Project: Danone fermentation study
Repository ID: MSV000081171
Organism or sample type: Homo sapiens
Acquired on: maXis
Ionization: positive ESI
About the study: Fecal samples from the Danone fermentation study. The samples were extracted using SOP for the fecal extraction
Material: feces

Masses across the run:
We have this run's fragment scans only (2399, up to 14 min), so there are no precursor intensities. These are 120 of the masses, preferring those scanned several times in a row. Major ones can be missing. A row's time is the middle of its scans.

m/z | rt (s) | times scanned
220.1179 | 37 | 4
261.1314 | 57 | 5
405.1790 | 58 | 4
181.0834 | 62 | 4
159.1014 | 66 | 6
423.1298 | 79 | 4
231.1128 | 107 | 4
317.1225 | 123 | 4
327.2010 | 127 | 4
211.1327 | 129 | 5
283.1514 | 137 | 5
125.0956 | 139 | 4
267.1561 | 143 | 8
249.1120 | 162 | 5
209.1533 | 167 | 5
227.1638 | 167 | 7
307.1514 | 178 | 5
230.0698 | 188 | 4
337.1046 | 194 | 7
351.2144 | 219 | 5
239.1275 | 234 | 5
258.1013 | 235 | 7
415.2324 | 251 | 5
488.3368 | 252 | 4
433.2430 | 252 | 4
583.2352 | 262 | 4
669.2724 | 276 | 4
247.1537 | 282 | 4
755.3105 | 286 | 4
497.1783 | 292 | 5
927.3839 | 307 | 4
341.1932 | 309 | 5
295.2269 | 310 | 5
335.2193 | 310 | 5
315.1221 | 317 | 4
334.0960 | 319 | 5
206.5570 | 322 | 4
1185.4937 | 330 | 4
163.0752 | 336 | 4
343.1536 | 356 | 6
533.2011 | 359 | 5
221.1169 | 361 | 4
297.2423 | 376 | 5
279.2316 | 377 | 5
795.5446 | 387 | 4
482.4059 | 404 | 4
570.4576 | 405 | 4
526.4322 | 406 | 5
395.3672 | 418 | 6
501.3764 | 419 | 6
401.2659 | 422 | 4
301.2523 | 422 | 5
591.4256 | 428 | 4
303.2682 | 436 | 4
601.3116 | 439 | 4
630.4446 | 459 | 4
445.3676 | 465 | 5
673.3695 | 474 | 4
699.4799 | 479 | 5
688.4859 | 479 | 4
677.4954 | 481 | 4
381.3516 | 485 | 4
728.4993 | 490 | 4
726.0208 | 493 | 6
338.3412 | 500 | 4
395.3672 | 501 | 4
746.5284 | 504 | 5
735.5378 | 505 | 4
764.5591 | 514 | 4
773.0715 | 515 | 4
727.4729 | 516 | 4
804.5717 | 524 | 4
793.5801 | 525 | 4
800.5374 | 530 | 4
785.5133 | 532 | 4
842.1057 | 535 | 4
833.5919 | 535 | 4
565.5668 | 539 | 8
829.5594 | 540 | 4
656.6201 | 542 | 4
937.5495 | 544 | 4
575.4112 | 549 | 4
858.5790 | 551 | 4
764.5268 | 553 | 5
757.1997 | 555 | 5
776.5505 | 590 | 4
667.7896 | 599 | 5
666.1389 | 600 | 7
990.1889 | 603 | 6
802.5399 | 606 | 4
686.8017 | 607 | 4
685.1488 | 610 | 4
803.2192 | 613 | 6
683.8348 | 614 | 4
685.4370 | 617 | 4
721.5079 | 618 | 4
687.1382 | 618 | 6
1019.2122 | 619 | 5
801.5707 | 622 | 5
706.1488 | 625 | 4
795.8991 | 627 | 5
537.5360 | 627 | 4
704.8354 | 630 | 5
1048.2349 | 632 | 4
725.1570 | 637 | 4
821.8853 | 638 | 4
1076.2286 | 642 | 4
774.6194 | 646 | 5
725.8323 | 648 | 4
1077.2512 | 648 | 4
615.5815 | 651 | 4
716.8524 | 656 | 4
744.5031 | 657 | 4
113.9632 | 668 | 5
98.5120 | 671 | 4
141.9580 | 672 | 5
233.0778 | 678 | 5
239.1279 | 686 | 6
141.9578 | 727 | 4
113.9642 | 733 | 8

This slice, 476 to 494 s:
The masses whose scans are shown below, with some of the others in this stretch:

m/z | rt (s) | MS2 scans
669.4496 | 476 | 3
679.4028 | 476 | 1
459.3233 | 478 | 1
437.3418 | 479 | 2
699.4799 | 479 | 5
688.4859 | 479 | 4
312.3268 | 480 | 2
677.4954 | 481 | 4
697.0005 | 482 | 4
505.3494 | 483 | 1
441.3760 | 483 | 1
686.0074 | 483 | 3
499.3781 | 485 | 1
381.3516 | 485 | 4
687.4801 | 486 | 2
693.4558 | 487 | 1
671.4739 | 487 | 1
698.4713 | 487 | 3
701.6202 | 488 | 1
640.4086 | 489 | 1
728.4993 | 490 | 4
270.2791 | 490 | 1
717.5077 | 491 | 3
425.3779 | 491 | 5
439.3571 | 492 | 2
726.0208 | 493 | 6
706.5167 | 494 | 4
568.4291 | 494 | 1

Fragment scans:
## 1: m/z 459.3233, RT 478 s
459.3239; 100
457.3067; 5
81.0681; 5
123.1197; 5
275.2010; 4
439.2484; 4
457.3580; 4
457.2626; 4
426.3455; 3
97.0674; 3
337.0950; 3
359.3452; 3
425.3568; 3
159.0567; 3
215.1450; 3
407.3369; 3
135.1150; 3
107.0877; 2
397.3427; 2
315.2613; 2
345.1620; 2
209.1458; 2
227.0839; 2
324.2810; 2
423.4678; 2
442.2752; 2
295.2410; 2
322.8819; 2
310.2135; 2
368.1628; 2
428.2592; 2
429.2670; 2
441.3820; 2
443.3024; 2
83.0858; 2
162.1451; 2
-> Tentative composition C30H44NaO2+. Another ion of the same compound would help confirm this.

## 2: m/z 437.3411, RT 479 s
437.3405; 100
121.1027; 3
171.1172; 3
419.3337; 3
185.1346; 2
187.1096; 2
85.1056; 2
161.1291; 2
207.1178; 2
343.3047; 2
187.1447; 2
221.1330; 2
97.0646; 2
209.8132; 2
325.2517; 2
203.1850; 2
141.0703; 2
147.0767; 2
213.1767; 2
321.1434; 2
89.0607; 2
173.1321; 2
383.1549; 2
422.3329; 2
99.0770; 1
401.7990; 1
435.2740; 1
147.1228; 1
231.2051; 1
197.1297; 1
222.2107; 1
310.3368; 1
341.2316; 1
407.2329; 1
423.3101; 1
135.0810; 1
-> Tentative composition C30H45O2+.

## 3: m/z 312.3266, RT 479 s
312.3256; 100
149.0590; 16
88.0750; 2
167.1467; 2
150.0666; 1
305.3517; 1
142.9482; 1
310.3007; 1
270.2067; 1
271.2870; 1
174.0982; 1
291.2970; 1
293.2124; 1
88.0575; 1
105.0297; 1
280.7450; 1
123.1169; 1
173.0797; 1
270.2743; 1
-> Composition C20H42NO+; not identified further. A better scan would help confirm this.

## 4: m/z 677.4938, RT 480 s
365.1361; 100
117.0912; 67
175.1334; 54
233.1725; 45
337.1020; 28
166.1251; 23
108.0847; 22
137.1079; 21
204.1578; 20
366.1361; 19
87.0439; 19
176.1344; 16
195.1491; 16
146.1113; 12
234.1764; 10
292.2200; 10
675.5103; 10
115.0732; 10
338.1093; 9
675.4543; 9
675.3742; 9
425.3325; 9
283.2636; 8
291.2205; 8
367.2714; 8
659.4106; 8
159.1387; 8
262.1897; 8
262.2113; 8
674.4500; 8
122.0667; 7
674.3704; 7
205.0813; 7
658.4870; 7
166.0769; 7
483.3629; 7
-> Tentative composition C40H69O8+. A better scan would help confirm this.

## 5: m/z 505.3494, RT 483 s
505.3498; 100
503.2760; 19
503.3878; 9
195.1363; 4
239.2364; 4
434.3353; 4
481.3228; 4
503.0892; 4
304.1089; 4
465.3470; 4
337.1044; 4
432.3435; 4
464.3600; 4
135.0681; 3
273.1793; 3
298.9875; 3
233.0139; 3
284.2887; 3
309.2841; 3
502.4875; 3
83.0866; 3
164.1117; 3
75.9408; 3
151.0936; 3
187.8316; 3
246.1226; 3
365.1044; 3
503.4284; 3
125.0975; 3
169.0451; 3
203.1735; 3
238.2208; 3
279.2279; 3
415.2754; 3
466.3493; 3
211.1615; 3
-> Tentative composition C28H50NaO6+. A better scan would help confirm this.

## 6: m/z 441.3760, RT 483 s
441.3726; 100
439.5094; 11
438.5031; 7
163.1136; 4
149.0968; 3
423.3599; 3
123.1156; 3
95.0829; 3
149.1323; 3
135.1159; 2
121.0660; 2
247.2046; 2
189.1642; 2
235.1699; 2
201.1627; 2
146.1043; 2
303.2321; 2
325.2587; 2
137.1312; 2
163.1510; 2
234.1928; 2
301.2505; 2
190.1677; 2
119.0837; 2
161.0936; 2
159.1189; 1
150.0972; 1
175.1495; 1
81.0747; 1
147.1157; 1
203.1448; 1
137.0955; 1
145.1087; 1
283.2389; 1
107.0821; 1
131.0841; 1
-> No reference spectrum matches. No formula scored well. Small ions: 149.1323 C11H17+, 149.0968 C10H13O+, 135.1159 C10H15+.

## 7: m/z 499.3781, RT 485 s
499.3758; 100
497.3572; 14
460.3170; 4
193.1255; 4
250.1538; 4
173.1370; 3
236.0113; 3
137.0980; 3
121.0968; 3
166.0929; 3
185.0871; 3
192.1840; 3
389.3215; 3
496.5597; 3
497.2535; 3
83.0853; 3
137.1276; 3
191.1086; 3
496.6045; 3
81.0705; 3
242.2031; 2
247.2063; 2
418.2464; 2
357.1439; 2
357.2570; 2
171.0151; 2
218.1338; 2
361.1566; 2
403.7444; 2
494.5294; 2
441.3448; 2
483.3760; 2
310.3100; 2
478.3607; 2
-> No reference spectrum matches. No formula scored well. Small ions: 121.0968 C4H13N2O2+, 83.0853 C6H11+, 81.0705 C6H9+.

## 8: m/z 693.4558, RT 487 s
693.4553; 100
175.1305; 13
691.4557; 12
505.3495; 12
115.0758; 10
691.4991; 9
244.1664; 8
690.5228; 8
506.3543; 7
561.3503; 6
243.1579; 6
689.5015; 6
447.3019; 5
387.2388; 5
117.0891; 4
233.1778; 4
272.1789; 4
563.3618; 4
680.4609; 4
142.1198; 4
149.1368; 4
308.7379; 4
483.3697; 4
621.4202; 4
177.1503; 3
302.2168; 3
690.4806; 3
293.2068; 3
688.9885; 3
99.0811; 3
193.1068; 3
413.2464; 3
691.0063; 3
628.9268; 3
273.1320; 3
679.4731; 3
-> Composition C37H66NaO10+; not identified further. A better scan would help confirm this.

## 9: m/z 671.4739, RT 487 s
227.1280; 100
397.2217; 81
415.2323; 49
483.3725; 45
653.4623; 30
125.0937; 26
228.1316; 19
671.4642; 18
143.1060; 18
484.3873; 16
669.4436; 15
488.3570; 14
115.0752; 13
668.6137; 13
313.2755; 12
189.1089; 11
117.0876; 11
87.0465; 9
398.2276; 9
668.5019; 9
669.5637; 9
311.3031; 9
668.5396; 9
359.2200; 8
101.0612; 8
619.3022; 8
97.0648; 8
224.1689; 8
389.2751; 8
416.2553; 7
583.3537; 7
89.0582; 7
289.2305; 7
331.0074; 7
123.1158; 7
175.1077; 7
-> Tentative composition C37H67O10+.
Annotated peaks: 671.4642 C37H67O10+ precursor | 653.4623 C37H65O9+ (H2O lost) | 415.2323 C21H35O8+ | 397.2217 C21H33O7+ | 359.2200 C22H31O4+ | 227.1280 C12H19O4+ | 143.1060 C8H15O2+ | 123.1158 C9H15+ | 115.0752 C6H11O2+ | 97.0648 C6H9O+

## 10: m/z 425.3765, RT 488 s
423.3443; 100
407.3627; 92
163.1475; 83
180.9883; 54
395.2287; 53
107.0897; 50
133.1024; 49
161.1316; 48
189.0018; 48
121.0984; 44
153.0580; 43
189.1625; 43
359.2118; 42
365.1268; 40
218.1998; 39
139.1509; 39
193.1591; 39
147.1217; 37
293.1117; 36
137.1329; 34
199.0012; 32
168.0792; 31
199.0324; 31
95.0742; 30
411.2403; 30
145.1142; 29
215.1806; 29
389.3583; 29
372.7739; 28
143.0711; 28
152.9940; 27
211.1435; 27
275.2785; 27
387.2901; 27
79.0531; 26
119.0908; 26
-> Tentative composition C30H49O+. Some main peaks are unassigned, so the spectrum may be mixed.

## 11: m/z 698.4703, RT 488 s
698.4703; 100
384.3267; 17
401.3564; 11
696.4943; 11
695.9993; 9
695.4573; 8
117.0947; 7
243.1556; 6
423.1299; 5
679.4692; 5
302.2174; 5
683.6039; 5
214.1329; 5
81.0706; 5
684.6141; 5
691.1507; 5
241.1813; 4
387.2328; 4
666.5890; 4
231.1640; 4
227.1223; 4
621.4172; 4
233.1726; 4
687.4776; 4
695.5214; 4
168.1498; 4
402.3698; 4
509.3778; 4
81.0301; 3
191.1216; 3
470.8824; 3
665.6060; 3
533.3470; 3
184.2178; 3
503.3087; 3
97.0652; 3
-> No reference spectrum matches. No formula scored well. Small ions: 97.0652 C6H9O+, 81.0706 C6H9+.

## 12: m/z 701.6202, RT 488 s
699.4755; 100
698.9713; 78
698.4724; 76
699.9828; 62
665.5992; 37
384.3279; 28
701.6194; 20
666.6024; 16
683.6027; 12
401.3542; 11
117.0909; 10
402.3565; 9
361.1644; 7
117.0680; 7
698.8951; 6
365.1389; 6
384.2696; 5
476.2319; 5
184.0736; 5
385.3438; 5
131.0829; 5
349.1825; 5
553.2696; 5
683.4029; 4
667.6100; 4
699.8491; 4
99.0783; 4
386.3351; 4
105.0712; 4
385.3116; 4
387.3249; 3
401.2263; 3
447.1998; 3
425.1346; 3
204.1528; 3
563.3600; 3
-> Tentative composition C44H81N2O4+. Some main peaks are unassigned, so the spectrum may be mixed.

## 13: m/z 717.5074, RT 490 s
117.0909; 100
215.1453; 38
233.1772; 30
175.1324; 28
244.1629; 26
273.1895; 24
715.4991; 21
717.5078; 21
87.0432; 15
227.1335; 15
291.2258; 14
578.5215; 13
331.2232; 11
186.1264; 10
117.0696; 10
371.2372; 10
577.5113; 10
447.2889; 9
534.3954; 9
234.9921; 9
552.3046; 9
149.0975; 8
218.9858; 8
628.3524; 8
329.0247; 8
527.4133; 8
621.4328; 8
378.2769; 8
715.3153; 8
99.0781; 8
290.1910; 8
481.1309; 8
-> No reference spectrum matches. Tentative formulas, best first: C38H73N2O8S+ 0.09. Small ions: 117.0696 C9H9+, 87.0432 C4H7O2+.

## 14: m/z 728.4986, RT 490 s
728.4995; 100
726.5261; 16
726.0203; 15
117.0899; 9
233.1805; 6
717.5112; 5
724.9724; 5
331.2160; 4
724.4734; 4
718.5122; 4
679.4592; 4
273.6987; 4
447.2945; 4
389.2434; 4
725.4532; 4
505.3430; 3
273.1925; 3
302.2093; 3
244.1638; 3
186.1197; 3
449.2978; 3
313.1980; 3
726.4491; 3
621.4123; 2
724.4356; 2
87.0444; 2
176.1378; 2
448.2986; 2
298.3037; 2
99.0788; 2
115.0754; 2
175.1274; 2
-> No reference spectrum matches. No formula scored well. Small ions: 115.0754 C6H11O2+, 87.0444 C4H7O2+.

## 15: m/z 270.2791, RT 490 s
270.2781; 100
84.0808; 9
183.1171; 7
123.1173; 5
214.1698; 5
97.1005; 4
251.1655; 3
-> Composition C17H36NO+; not identified further. (p = 0.97).
Annotated peaks: 270.2781 C17H36NO+ precursor | 123.1173 C9H15+ | 97.1005 C7H13+ (C10H23NO lost) | 84.0808 C5H10N+ (C12H26O lost)

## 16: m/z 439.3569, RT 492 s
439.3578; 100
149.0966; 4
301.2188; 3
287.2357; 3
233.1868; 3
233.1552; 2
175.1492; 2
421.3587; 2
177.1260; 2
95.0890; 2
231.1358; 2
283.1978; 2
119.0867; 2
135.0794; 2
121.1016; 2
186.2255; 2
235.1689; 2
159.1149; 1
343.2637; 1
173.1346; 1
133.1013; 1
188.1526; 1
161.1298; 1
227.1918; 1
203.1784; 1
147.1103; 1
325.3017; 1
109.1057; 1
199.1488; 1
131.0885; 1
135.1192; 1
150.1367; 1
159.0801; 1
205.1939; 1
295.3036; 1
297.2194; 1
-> Composition C30H47O2+; not identified further.

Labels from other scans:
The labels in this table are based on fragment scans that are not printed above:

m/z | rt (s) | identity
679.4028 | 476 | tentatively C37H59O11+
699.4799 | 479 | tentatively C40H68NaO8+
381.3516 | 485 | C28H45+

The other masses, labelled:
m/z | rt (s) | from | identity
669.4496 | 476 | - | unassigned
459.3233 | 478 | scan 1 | tentatively C30H44NaO2+
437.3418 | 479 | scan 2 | tentatively C30H45O2+
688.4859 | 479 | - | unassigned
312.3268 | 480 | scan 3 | probably C20H42NO+
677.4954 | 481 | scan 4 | tentatively C40H69O8+
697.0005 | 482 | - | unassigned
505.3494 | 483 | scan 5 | tentatively C28H50NaO6+
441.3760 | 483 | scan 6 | unassigned
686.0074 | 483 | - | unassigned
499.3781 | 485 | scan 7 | unassigned
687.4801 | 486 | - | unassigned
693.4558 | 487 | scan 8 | probably C37H66NaO10+
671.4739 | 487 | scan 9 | tentatively C37H67O10+
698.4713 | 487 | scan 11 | unassigned
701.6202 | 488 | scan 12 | tentatively C44H81N2O4+ (the spectrum may be mixed)
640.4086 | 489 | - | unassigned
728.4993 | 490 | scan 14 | unassigned
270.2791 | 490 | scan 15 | C17H36NO+
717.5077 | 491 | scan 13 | unassigned
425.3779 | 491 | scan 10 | tentatively C30H49O+ (the spectrum may be mixed)
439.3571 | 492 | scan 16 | probably C30H47O2+
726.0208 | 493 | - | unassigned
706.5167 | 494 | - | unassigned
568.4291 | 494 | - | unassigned